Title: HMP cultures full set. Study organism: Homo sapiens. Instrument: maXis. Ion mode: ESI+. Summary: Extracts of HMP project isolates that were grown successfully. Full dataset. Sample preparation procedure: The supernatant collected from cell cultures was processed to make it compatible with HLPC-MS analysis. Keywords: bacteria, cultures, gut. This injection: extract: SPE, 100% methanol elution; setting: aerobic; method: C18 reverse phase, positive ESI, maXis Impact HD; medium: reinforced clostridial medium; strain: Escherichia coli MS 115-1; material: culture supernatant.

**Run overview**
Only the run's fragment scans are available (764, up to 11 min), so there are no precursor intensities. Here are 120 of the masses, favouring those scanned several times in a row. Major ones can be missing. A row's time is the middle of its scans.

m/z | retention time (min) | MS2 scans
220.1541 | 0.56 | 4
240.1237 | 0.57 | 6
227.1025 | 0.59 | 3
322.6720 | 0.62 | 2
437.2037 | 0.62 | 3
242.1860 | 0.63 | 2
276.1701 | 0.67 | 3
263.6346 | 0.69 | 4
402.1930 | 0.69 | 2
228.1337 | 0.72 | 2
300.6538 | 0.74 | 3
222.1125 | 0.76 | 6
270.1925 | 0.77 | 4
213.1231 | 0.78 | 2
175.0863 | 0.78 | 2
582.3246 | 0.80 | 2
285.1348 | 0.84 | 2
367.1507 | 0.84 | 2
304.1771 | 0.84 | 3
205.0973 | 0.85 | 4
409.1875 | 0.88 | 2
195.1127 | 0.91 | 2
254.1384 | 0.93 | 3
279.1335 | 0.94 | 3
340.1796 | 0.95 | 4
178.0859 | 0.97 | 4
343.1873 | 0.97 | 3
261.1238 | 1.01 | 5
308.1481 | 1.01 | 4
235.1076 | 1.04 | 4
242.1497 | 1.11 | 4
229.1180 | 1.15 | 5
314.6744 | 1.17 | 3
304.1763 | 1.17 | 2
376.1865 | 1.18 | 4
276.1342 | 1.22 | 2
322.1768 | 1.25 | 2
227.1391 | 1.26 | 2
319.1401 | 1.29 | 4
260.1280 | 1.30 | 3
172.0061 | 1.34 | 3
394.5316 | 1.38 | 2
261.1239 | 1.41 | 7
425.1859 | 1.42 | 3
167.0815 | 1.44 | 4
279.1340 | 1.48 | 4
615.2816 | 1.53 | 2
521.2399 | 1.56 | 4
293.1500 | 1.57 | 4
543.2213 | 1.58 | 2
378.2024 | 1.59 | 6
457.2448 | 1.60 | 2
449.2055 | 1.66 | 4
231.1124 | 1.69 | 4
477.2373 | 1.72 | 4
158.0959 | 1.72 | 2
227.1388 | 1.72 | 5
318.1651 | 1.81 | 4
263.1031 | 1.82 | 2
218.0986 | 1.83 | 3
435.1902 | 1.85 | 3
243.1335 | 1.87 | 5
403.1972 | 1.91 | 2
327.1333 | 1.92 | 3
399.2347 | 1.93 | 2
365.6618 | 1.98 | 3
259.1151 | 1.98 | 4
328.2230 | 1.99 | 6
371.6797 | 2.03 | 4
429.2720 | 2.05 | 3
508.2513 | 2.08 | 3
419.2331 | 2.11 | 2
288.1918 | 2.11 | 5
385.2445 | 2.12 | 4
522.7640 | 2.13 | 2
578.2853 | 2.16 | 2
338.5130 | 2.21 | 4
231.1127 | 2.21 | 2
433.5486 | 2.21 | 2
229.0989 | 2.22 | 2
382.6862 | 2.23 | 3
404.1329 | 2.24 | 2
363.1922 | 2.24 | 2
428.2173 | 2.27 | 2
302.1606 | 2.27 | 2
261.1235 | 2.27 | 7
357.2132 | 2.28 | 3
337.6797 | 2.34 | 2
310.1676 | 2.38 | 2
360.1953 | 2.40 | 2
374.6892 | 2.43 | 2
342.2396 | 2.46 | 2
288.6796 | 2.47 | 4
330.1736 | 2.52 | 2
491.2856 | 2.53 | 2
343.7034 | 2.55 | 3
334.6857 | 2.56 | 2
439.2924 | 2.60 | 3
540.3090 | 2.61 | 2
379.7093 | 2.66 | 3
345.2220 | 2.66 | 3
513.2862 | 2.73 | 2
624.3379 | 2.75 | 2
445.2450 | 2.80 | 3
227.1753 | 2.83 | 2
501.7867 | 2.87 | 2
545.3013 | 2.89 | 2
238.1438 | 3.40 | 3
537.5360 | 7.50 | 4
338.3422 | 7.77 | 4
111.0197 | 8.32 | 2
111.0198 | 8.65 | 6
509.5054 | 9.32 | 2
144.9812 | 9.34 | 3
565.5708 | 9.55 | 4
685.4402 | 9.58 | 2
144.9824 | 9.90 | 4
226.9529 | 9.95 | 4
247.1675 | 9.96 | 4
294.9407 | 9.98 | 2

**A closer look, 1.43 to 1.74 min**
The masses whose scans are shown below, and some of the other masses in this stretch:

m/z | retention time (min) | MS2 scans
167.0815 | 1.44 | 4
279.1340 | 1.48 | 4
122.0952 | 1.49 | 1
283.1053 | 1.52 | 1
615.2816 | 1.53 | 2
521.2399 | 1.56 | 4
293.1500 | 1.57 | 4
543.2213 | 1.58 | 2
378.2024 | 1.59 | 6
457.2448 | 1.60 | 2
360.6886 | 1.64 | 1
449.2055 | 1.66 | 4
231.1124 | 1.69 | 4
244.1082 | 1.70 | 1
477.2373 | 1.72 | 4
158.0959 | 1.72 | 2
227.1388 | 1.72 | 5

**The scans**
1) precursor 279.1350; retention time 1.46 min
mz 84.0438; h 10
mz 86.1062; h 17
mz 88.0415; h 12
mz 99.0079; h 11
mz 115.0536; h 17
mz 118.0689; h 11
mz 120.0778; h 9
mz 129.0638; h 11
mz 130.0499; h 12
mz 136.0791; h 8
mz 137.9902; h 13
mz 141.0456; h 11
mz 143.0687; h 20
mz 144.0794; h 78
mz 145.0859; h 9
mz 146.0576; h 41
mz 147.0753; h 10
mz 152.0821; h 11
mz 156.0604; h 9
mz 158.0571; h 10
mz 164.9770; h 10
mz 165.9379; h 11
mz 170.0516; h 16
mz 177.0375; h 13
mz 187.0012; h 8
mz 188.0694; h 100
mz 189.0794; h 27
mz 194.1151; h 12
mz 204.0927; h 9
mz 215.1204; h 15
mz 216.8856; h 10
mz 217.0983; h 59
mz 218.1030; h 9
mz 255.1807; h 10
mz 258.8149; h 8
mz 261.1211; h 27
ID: [M+H]+ of C14H18N2O4; probably CC(NC(Cc1c[nH]c2ccccc12)C(=O)O)C(O)O or a near isomer. This scan alone may not settle the call. (p = 0.75).
Candidates for C14H18N2O4 [M+H]+, with the chance of each:
- CC(NC(Cc1c[nH]c2ccccc12)C(=O)O)C(O)O: 0.23
- O=C(O)C(Cc1c[nH]c2ccccc12)NCC(O)CO: 0.04
- other: 0.73

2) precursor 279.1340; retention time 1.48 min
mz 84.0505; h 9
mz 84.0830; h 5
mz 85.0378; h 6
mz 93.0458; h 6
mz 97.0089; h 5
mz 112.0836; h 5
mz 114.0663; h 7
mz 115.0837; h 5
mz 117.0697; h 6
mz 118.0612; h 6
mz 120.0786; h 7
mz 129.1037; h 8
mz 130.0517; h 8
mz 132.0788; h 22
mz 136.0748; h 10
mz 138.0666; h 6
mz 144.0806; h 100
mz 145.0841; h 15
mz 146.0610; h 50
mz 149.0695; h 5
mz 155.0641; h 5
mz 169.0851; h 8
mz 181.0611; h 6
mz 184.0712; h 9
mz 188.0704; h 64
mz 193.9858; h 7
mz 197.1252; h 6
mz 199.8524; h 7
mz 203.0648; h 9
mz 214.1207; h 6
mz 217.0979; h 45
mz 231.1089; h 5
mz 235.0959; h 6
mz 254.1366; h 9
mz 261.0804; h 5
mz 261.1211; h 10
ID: Precursor loses C3H9NO2 to 188.0704. [M+H]+ of C14H18N2O4; probably CC(NC(Cc1c[nH]c2ccccc12)C(=O)O)C(O)O or a near isomer. (p = 0.80).
Candidates for C14H18N2O4 [M+H]+, with the chance of each:
- CC(NC(Cc1c[nH]c2ccccc12)C(=O)O)C(O)O: 0.32
- O=C(O)C(Cc1c[nH]c2ccccc12)NCC(O)CO: 0.06
- other: 0.62

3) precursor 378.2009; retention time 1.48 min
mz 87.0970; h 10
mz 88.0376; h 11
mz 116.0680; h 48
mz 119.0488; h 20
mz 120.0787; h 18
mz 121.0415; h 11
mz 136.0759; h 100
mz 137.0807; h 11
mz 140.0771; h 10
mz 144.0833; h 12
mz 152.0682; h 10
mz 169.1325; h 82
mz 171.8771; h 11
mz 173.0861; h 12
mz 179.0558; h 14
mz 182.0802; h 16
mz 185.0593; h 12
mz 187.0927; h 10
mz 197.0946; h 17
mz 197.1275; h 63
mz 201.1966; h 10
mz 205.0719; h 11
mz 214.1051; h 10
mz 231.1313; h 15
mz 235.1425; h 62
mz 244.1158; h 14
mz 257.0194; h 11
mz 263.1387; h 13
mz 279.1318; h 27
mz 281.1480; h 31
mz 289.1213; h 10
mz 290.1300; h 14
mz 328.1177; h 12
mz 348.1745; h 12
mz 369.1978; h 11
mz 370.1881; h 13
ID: C19H28N3O5+; most likely C19H27N3O5 as [M+H]+. No structure assigned. This scan alone may not settle the call. (p = 0.78).
Candidates for C19H27N3O5 [M+H]+, with the chance of each:
- Val-Tyr-Pro, CC(C)C(N)C(=O)NC(Cc1ccc(O)cc1)C(=O)N1CCCC1C(=O)O: 0.16
- Tyr-Val-Pro, CC(C)C(NC(=O)C(N)Cc1ccc(O)cc1)C(=O)N1CCCC1C(=O)O: 0.12
- other: 0.72

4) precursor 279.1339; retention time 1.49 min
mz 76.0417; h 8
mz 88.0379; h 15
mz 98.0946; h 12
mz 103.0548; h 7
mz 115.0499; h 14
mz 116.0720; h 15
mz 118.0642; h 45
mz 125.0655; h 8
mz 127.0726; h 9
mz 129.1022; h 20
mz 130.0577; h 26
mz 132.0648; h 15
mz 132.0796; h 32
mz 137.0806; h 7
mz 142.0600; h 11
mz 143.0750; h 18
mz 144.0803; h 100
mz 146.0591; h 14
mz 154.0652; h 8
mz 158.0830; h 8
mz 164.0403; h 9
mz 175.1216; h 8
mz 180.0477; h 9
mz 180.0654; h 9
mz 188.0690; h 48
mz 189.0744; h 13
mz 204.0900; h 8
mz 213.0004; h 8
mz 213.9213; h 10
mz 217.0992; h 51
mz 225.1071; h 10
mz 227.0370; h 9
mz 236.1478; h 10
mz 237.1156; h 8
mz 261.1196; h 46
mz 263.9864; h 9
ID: Precursor loses C3H9NO2 to 188.0690. Tentative composition C14H19N2O4+. (p = 0.57)

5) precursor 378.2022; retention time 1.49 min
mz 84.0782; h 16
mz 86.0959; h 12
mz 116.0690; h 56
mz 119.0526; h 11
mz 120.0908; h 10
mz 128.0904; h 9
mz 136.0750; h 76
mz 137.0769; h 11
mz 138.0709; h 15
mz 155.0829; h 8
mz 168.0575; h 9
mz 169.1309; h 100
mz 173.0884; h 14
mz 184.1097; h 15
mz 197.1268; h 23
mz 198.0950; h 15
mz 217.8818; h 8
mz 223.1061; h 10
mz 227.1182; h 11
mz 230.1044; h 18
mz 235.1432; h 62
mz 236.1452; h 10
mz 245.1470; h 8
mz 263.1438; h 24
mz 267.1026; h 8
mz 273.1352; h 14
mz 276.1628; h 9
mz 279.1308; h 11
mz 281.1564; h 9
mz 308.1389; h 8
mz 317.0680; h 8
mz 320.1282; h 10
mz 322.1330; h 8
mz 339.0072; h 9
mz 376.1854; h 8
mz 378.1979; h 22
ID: Peaks explained: 235.1432 C13H19N2O2+, 136.0750 C8H10NO+, 116.0690 C5H10NO2+. C19H28N3O5+; most likely C19H27N3O5 as [M+H]+. No structure assigned. (p = 0.82). Likely class: Carboxylic acids and derivatives.
Candidates for C19H27N3O5 [M+H]+, with the chance of each:
- Val-Tyr-Pro, CC(C)C(N)C(=O)NC(Cc1ccc(O)cc1)C(=O)N1CCCC1C(=O)O: 0.29
- Tyr-Val-Pro, CC(C)C(NC(=O)C(N)Cc1ccc(O)cc1)C(=O)N1CCCC1C(=O)O: 0.20
- other: 0.51

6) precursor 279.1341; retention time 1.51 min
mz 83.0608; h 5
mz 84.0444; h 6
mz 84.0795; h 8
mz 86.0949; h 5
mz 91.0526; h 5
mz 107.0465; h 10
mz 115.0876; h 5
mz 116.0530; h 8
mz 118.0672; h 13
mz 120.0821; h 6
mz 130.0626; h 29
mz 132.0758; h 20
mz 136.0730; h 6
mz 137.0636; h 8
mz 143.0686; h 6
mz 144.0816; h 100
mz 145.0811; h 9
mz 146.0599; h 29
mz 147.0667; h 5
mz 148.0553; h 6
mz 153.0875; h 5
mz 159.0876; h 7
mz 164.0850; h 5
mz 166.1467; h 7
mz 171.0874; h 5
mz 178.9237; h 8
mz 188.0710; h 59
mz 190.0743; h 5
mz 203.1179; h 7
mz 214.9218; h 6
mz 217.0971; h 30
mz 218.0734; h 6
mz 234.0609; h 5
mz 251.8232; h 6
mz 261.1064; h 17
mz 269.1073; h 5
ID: Precursor loses C3H9NO2 to 188.0710. Tentative composition C14H19N2O4+.

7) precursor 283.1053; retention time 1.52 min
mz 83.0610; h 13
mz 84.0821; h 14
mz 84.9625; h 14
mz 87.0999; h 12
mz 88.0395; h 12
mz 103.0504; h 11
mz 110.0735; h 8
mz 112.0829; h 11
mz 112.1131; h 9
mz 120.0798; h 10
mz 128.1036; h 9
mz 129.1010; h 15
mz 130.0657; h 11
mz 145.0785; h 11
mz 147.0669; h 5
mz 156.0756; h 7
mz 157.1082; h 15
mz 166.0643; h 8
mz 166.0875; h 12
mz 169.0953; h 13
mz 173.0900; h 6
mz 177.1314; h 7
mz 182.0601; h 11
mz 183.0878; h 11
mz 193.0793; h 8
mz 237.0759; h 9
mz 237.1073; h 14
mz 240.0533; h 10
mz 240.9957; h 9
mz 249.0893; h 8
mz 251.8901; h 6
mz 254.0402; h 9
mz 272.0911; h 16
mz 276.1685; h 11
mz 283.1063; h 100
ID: Composition C14H16N2NaO3+; not identified further. This ion alone may not settle the call.

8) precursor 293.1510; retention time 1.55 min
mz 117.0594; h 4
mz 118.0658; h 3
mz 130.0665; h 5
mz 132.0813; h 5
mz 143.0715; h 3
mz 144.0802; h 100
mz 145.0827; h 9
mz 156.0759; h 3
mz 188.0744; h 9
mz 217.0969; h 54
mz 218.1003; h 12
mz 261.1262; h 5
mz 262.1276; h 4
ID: By mass alone: 144.0802 C10H10N+, 132.0813 C9H10N+.

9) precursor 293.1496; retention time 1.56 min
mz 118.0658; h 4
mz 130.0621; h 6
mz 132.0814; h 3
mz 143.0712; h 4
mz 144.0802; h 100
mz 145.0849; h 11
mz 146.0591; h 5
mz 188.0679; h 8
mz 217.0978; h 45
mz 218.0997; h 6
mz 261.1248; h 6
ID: Tentative composition C15H21N2O4+. This ion alone may not settle the call. (p = 0.68)

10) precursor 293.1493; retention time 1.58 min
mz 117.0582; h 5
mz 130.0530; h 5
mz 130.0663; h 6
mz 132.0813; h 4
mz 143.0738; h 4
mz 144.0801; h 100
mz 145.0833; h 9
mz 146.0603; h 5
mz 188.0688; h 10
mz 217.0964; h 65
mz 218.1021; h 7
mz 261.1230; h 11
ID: Precursor loses CH4O to 261.1230. By mass alone: 144.0801 C10H10N+.

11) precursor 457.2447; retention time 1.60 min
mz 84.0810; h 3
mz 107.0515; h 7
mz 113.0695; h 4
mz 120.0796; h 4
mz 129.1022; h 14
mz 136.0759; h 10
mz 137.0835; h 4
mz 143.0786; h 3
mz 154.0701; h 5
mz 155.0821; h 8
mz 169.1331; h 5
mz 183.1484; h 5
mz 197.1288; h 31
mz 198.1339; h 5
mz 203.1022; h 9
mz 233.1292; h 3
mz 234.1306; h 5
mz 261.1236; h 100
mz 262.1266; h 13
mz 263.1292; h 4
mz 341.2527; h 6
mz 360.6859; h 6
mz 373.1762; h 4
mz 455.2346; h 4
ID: Tentatively Mabetailiamide, CC(C)C1NC(=O)C2CCCN2C(=O)C(Cc2ccc(O)cc2)NC(=O)C2CCCN2C1=O or a related isomer (C24H32N4O5, [M+H]+). (p = 0.55)

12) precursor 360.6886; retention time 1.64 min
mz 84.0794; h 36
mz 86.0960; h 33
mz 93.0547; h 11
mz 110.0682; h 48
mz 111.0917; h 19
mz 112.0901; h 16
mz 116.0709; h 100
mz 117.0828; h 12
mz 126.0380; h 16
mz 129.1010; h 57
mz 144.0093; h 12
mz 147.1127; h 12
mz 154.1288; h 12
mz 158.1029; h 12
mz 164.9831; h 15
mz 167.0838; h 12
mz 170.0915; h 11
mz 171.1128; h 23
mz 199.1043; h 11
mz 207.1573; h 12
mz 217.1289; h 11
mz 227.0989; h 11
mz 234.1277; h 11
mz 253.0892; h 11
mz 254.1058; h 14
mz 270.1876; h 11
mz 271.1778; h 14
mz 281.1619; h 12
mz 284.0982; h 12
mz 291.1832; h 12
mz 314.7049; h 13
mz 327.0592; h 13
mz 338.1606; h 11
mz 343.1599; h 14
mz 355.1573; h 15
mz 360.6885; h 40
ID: By mass alone: 116.0709 C5H10NO2+, 111.0917 C6H11N2+, 93.0547 C3H9O3+, 86.0960 C5H12N+, 84.0794 C5H10N+.

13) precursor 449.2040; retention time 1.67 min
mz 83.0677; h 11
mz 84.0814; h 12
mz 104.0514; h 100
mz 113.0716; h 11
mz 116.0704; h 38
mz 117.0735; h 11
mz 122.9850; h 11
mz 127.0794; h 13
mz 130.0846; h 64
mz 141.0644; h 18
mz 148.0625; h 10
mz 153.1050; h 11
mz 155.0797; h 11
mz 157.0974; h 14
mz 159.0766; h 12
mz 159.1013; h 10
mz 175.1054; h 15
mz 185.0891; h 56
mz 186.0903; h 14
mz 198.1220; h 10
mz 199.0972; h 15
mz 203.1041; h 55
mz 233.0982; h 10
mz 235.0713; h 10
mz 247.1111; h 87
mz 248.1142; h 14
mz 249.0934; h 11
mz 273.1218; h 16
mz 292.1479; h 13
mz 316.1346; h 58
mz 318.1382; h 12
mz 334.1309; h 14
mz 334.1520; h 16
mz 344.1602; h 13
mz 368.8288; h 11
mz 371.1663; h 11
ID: Assigned product ions: 247.1111 C10H19N2O3S+, 104.0514 C4H10NS+. [M+H]+ of C18H32N4O7S; probably CSCCC(NC(=O)C(NC(=O)C(N)C(C)O)C(C)O)C(=O)N1CCCC1C(=O)O or a near isomer. (p = 0.73) Likely class: Carboxylic acids and derivatives.

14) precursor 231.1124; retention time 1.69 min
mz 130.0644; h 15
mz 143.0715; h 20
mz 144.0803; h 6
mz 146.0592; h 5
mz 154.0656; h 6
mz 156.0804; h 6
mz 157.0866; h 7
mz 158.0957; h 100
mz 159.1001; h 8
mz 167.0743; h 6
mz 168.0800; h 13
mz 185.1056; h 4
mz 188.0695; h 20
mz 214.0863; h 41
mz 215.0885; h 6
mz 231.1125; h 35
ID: [M+H]+, C13H14N2O2, CC1NC(C(=O)O)Cc2c1[nH]c1ccccc21, Tetrahydroharman-3-carboxylic acid [level 2]. Compound class: Alkaloids and derivatives > Harmala alkaloids.

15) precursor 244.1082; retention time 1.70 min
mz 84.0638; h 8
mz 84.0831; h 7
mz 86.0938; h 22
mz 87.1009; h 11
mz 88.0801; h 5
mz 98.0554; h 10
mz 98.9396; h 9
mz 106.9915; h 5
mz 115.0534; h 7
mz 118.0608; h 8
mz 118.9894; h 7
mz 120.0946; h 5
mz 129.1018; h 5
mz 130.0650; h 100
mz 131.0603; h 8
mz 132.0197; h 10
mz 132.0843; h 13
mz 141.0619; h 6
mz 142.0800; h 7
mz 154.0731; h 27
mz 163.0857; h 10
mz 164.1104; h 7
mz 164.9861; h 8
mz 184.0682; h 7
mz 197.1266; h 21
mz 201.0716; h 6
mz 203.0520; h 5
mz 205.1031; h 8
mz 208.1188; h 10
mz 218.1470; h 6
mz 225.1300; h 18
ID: C13H14N3O2+; most likely C13H13N3O2 as [M+H]+. No structure assigned. (p = 0.81)

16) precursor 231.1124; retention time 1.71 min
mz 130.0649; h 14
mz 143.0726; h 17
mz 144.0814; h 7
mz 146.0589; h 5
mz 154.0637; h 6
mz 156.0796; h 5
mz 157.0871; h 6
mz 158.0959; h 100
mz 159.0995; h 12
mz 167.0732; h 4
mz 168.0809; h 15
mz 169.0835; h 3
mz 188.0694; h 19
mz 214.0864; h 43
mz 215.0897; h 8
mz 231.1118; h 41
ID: Neutral losses: H3N (ammonia) to 214.0864. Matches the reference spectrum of Tetrahydroharman-3-carboxylic acid. Formula C13H14N2O2, ion [M+H]+, structure CC1NC(C(=O)O)Cc2c1[nH]c1ccccc21.

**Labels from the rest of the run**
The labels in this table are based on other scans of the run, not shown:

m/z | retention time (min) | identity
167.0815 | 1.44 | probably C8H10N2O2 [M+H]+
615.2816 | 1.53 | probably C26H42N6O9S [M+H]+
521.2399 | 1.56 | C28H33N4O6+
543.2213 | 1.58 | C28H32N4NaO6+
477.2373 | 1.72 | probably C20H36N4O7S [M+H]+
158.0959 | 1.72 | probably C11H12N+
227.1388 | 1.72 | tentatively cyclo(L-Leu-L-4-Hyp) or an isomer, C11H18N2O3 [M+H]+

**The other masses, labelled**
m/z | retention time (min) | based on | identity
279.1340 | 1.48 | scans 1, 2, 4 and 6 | likely CC(NC(Cc1c[nH]c2ccccc12)C(=O)O)C(O)O or an isomer, C14H18N2O4 [M+H]+
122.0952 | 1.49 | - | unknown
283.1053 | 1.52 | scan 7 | probably C14H16N2NaO3+
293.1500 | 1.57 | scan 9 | tentatively C15H21N2O4+
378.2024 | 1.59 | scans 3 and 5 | probably C19H27N3O5 [M+H]+
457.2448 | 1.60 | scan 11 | tentatively Mabetailiamide or an isomer, C24H32N4O5 [M+H]+
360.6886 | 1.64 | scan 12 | unknown
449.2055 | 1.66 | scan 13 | likely CSCCC(NC(=O)C(NC(=O)C(N)C(C)O)C(C)O)C(=O)N1CCCC1C(=O)O or an isomer, C18H32N4O7S [M+H]+
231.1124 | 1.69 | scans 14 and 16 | putatively Tetrahydroharman-3-carboxylic acid, C13H14N2O2 [M+H]+
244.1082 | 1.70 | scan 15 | probably C13H13N3O2 [M+H]+